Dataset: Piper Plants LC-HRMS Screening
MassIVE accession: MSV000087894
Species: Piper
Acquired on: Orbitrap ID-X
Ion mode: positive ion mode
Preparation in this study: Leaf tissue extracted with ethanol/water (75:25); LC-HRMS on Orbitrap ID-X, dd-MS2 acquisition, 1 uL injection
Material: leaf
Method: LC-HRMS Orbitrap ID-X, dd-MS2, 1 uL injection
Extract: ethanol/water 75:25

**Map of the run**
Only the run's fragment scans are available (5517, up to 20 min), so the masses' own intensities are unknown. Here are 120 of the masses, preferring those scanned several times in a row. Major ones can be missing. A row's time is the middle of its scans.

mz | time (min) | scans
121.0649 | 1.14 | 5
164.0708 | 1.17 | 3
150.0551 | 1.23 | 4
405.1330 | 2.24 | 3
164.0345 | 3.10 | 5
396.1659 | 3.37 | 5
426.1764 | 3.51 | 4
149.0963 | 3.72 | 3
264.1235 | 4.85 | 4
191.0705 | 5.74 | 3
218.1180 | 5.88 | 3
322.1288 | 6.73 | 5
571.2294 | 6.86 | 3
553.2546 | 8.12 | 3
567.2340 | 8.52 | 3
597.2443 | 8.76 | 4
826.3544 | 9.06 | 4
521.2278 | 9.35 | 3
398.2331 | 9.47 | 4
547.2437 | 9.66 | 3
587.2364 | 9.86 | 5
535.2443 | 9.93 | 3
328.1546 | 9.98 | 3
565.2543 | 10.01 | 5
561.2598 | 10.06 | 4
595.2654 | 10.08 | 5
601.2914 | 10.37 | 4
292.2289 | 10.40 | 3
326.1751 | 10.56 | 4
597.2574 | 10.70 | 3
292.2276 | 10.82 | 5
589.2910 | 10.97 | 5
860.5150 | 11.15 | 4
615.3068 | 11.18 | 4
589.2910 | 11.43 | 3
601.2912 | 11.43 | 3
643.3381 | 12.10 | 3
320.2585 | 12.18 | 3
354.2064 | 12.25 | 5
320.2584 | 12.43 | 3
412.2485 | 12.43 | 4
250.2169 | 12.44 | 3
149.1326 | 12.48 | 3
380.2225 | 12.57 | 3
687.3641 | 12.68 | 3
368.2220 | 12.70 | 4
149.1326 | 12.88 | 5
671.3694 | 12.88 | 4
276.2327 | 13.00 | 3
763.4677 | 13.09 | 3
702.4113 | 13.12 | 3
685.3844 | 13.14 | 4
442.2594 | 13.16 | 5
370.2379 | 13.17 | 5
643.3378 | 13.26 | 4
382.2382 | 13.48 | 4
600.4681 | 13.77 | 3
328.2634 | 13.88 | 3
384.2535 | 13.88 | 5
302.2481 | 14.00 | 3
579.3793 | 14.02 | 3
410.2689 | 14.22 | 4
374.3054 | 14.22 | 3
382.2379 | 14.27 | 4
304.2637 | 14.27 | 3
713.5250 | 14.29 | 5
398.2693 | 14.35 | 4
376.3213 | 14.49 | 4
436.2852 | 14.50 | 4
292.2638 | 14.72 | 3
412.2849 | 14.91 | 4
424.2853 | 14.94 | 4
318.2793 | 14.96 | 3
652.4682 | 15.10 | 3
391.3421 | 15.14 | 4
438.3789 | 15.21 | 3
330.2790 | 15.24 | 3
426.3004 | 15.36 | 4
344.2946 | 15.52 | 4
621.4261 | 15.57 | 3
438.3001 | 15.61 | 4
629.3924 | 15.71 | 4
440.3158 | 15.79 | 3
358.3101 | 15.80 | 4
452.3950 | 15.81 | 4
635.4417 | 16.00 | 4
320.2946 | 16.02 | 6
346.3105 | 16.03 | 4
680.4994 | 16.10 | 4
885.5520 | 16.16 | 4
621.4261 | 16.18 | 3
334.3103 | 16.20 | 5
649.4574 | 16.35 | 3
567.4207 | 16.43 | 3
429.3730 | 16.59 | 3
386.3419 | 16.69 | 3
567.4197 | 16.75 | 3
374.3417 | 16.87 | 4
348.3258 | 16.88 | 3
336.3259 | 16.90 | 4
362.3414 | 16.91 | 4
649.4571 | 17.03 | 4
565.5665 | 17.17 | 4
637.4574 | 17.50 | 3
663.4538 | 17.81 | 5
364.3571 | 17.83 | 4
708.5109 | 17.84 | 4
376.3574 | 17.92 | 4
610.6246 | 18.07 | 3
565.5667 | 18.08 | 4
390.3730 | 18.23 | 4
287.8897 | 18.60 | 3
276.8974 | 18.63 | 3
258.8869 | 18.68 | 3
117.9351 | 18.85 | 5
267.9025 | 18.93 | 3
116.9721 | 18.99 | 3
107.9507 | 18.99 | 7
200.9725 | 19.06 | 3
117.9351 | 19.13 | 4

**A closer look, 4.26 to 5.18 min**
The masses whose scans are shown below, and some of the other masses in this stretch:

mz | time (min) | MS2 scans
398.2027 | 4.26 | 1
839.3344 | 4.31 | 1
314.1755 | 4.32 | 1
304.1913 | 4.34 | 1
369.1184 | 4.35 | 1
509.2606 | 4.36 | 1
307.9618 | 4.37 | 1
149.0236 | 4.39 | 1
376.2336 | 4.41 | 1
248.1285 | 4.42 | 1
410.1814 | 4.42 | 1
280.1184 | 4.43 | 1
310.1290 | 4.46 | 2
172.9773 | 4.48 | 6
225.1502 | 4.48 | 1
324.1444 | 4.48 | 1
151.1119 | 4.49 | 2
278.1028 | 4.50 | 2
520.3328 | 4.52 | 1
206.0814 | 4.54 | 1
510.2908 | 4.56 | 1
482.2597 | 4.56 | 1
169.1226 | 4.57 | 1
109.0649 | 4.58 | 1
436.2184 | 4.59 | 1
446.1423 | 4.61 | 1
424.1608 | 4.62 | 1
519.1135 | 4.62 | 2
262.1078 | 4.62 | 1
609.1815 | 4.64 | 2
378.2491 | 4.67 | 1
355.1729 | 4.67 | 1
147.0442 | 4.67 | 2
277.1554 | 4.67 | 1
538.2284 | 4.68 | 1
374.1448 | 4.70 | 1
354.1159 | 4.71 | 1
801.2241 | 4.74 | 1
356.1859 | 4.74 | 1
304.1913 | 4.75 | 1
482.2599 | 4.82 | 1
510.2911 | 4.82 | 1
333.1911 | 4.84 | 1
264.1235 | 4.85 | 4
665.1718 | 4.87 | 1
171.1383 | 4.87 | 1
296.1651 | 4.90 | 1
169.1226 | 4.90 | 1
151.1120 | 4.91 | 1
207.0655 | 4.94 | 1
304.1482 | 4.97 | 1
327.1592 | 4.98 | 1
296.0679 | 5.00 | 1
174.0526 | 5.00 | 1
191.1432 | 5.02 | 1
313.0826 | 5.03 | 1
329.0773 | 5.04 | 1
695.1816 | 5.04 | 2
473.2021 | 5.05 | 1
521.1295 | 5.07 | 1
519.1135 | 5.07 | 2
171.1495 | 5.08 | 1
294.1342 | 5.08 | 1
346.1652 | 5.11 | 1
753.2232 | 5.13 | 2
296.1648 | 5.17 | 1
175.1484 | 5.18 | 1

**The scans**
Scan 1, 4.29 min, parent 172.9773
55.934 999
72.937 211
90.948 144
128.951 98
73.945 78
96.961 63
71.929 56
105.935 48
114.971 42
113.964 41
Likely inorganic or metal-containing ion. (p = 0.80)

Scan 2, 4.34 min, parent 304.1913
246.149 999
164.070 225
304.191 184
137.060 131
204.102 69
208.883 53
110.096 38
Ion formula C18H26NO3+; adduct and structure open. (p = 0.99)

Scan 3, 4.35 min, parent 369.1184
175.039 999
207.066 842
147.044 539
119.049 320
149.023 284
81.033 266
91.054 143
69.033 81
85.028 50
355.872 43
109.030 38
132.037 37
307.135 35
Ion formula C17H21O9+; adduct and structure open. (p = 1.00) Likely class: Cinnamic acids and derivatives.

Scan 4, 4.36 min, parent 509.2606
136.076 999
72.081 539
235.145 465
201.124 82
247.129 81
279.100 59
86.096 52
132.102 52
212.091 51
Ion C24H37N4O8+, likely [M+H]+ of C24H36N4O8; structure open. (p = 1.00). Likely class: Polypeptides.
Ranked candidates for C24H36N4O8 [M+H]+: 0.13 CC(C)CC(NC(=O)C(CC(=O)O)NC(=O)C(Cc1ccc(O)cc1)NC(=O)C(N)C(C)C)C(=O)O (in silico) | 0.03 CCC(C)C(NC(=O)C(CC(=O)O)NC(=O)C(Cc1ccc(O)cc1)NC(=O)C(N)C(C)C)C(=O)O (in silico) | 0.84 other

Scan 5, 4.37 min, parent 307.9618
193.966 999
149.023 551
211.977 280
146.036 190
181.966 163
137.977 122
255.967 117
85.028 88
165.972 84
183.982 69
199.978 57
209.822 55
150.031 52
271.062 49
Likely inorganic or metal-containing ion. (p = 0.80)

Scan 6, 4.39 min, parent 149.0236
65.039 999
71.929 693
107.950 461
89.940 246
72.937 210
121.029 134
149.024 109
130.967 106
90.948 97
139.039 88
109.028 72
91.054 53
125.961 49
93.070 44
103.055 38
Likely inorganic or metal-containing ion. (p = 0.80)

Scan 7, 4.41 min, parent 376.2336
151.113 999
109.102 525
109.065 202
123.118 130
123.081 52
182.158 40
Ion formula probably C18H34NO7+. Another ion of the same compound would help confirm this.

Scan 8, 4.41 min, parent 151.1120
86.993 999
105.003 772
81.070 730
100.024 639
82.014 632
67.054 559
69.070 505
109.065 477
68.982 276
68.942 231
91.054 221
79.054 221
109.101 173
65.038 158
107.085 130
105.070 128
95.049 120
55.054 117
Neutral losses: C2H2O to 109.101, C3H6 to 109.065, C2H6O to 105.070, C4H8 to 95.049. Fragment formulas: 81.070 C6H9+, 69.070 C5H9+, 67.054 C5H7+. Ion formula C10H15O+; adduct and structure open. Some main peaks are unassigned, so the spectrum may be mixed.

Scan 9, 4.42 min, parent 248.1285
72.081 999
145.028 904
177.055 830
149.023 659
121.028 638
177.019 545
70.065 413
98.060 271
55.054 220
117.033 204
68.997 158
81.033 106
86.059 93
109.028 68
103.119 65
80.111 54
Ion formula C14H18NO3+; adduct and structure open. (p = 0.99) Likely class: Cinnamic acids and derivatives.

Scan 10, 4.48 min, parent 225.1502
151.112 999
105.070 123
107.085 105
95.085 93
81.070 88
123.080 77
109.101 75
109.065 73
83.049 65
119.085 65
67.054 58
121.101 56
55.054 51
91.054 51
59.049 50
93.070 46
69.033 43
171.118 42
Fragments with one fitting formula: 151.112 C10H15O+, 107.085 C8H11+, 105.070 C8H9+, 95.085 C7H11+, 81.070 C6H9+. Formula: undetermined. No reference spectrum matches.

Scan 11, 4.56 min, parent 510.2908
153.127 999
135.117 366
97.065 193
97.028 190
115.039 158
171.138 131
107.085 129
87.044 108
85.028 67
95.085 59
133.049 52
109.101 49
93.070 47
Ion formula probably C23H44NO11+. (p = 0.61)

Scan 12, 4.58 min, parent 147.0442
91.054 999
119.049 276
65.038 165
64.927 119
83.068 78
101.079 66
Ion formula C9H7O2+; adduct and structure open. Possibly formed in the source. (p = 1.00)

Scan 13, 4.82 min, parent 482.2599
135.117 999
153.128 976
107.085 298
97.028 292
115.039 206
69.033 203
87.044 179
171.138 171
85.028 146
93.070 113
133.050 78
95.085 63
Peaks explained: 153.128 C10H17O+, 135.117 C10H15+, 107.085 C8H11+. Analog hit: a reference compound | CC(C=CC1(O)C(C)CC(=O)CC1(C)C)OC1OC(COC2OCC(O)C(O)C2O)C(O)C(O)C1O | [M+NH4]+ | delta -56.0262 | -C3H4O. (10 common, 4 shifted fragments) Ion C21H40NO11+, neutral C21H36O11. The link is tentative.

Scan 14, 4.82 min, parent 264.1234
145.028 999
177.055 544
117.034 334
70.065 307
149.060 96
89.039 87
Ion formula C14H18NO4+; adduct and structure open. (p = 1.00) Likely class: Cinnamic acids and derivatives.

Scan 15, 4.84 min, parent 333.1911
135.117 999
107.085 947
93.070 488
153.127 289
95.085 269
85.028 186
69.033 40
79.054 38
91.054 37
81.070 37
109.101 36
Ion C16H29O7+, likely [M+H]+ of C16H28O7; structure open. (p = 0.95) Likely class: Prenol lipids.

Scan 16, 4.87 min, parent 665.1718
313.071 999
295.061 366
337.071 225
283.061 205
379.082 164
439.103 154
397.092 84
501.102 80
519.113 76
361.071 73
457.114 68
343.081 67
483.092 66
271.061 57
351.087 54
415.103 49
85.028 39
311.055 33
Peaks explained: 337.071 C19H13O6+, 313.071 C17H13O6+, 295.061 C17H11O5+, 283.061 C16H11O5+. Ion C30H33O17+, likely [M+H]+ of C30H32O17; structure open. (p = 0.99)

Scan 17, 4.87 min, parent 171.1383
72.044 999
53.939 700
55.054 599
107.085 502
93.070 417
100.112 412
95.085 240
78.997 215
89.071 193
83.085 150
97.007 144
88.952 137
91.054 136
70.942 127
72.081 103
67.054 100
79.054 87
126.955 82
Fragments: 107.085 C8H11+, 55.054 C4H7+. Ion C10H19O2+, likely [M+H]+ of C10H18O2; structure open. Some main peaks are unassigned, so the spectrum may be mixed.

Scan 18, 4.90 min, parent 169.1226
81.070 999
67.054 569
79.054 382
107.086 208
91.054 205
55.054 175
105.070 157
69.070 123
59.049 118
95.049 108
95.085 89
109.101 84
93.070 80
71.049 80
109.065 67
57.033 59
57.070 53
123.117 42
Ion formula C10H17O2+; adduct and structure open. (p = 1.00)

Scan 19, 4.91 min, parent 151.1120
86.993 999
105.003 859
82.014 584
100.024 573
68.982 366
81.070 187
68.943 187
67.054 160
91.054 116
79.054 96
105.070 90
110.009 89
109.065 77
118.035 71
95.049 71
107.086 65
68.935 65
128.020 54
Fragment formulas: 109.065 C7H9O+, 105.070 C8H9+, 91.054 C7H7+, 81.070 C6H9+, 79.054 C6H7+, 67.054 C5H7+. Ion formula C10H15O+; adduct and structure open. Some main peaks are unassigned, so the spectrum may be mixed.

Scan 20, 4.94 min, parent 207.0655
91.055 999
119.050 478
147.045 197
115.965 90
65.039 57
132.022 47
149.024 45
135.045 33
Neutral losses: C2H4O2 to 147.045. Ion formula C11H11O4+; adduct and structure open. A better scan would help confirm this. (p = 0.98)

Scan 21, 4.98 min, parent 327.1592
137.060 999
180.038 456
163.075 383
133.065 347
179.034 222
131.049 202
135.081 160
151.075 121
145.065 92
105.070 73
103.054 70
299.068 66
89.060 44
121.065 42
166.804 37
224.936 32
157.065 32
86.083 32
Peaks explained: 179.034 C9H7O4+, 163.075 C10H11O2+, 137.060 C8H9O2+, 133.065 C9H9O+. Ion formula C20H23O4+; adduct and structure open. (p = 1.00)

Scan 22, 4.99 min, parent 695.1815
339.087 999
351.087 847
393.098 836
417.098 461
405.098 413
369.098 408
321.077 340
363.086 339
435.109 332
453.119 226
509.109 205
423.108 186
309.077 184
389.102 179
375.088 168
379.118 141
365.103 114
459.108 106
Ion C31H35O18+, likely [M+H]+ of C31H34O18; structure open. (p = 0.96) Likely class: Flavonoids.

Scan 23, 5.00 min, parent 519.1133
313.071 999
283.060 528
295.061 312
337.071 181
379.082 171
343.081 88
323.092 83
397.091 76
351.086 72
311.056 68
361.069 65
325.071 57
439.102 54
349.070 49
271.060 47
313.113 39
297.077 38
Ion C24H23O13+, likely [M+H]+ of C24H22O13; structure open. (p = 0.96) Likely class: Flavonoids.

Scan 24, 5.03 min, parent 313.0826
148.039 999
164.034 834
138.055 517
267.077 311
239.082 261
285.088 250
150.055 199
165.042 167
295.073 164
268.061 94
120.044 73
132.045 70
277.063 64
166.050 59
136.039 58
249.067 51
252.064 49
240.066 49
Neutral losses: CO to 285.088, CH2O2 to 267.077, C2H2O3 to 239.082. Assigned product ions: 268.061 C15H10NO4+, 239.082 C14H11N2O2+, 164.034 C8H6NO3+, 150.055 C8H8NO2+, 148.039 C8H6NO2+, 138.055 C7H8NO2+. Ion C16H13N2O5+, likely [M+H]+ of C16H12N2O5; structure open. (p = 0.85)

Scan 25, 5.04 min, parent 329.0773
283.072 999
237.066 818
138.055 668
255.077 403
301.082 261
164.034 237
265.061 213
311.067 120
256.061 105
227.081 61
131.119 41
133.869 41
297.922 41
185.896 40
Assigned product ions: 283.072 C15H11N2O4+, 237.066 C14H9N2O2+, 138.055 C7H8NO2+. Ion C16H13N2O6+, likely [M+H]+ of C16H12N2O6; structure open. (p = 0.77).
Ranked candidates for C16H12N2O6 [M+H]+: 0.12 O=CNc1ccc(O)c2c1C(=O)c1c(O)ccc(NC=O)c1C2O (in silico) | 0.88 other

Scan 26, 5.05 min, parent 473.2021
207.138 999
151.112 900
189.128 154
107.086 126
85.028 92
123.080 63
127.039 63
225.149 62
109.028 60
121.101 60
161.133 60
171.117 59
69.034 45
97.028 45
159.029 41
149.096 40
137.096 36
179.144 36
Ion formula C22H33O11+; adduct and structure open. (p = 0.96)

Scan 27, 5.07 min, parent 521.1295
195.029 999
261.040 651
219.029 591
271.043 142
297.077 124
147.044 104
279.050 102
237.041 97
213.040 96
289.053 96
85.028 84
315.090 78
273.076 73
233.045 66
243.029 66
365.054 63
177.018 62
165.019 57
Ion C24H25O13+, likely [M+H]+ of C24H24O13; structure open. (p = 0.96)

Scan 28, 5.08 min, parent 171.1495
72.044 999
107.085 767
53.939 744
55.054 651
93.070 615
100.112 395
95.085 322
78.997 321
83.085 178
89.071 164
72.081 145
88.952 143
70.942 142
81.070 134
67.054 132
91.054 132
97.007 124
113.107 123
Ion C9H19N2O+, likely [M+H]+ of C9H18N2O; structure open. (p = 0.81)

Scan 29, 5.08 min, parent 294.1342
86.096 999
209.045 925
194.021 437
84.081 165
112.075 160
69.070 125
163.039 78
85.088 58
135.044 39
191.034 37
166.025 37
Ion formula C15H20NO5+; adduct and structure open. (p = 0.96)

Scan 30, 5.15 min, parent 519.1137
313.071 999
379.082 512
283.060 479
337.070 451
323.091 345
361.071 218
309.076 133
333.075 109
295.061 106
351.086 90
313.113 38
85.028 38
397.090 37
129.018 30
Peaks explained: 379.082 C21H15O7+, 313.071 C17H13O6+, 283.060 C16H11O5+. Ion C24H23O13+, likely [M+H]+ of C24H22O13; structure open. (p = 0.95) Likely class: Flavonoids.

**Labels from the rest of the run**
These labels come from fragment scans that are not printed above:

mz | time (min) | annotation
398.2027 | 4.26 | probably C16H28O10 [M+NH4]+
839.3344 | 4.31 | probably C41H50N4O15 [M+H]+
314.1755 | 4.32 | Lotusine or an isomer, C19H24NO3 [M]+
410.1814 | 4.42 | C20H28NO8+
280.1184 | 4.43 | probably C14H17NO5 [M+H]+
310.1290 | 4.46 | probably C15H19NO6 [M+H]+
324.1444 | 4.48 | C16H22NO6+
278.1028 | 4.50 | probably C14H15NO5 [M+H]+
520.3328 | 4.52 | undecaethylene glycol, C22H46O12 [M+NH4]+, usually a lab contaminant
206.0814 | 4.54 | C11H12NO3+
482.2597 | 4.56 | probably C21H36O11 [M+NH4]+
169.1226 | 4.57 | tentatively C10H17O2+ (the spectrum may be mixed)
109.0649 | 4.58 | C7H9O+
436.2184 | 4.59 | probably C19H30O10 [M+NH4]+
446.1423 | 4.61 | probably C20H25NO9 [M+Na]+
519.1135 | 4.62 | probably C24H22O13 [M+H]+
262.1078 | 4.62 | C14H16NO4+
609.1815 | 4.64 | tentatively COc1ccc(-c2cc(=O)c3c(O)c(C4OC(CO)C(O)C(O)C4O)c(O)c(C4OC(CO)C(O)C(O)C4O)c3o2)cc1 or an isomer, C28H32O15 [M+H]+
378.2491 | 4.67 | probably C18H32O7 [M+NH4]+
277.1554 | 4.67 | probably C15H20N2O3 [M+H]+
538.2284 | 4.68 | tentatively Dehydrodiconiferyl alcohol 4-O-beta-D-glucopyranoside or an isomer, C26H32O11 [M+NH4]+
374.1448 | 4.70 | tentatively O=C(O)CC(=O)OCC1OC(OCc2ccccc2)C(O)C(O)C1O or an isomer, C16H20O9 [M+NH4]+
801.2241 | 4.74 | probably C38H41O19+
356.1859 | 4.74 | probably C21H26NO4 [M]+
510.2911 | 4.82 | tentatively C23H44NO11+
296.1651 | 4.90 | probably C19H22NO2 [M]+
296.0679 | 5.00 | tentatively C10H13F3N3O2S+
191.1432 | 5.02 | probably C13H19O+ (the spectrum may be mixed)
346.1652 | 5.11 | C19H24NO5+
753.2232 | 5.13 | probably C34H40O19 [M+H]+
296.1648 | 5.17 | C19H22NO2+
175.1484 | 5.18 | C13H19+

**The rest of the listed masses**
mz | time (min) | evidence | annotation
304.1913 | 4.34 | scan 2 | C18H26NO3+
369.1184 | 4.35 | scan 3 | C17H21O9+
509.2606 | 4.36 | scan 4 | probably C24H36N4O8 [M+H]+
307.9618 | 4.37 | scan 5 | probably an inorganic or metal-containing ion
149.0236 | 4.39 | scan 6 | probably an inorganic or metal-containing ion
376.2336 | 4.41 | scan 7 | tentatively C18H34NO7+
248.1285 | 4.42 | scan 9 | C14H18NO3+
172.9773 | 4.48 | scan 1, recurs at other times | probably an inorganic or metal-containing ion (perhaps background, or a peak's tail)
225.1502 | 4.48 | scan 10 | unknown
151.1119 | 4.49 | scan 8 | probably C10H15O+ (the spectrum may be mixed)
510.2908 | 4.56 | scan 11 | tentatively C23H44NO11+
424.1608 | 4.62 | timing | probably [M+H]+ of the molecule that gives 446.1423 (C20H25NO9)
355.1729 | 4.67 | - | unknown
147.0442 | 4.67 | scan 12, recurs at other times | C9H7O2+ (perhaps background, or a peak's tail)
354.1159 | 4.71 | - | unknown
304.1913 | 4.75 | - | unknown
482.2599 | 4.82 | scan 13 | probably C21H36O11 [M+NH4]+
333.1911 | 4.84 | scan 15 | probably C16H28O7 [M+H]+
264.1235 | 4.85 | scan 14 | C14H18NO4+
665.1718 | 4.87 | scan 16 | probably C30H32O17 [M+H]+
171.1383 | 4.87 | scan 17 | probably C10H18O2 [M+H]+ (the spectrum may be mixed)
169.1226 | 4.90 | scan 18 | C10H17O2+
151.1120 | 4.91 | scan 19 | probably C10H15O+ (the spectrum may be mixed)
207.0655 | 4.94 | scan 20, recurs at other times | probably C11H11O4+ (perhaps background, or a peak's tail)
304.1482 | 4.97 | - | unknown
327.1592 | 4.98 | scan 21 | C20H23O4+
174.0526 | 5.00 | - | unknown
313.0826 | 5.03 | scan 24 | probably C16H12N2O5 [M+H]+
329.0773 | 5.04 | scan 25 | probably C16H12N2O6 [M+H]+
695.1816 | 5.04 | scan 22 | probably C31H34O18 [M+H]+
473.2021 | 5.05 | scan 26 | C22H33O11+
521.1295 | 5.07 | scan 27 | probably C24H24O13 [M+H]+
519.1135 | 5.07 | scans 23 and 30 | probably C24H22O13 [M+H]+
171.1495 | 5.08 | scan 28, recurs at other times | probably C9H18N2O [M+H]+ (perhaps background, or a peak's tail)
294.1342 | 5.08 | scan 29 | C15H20NO5+

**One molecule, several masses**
- At 4.61 min, 2 masses probably come from one molecule, C20H25NO9: 446.1423 [M+Na]+ and 424.1608 [M+H]+.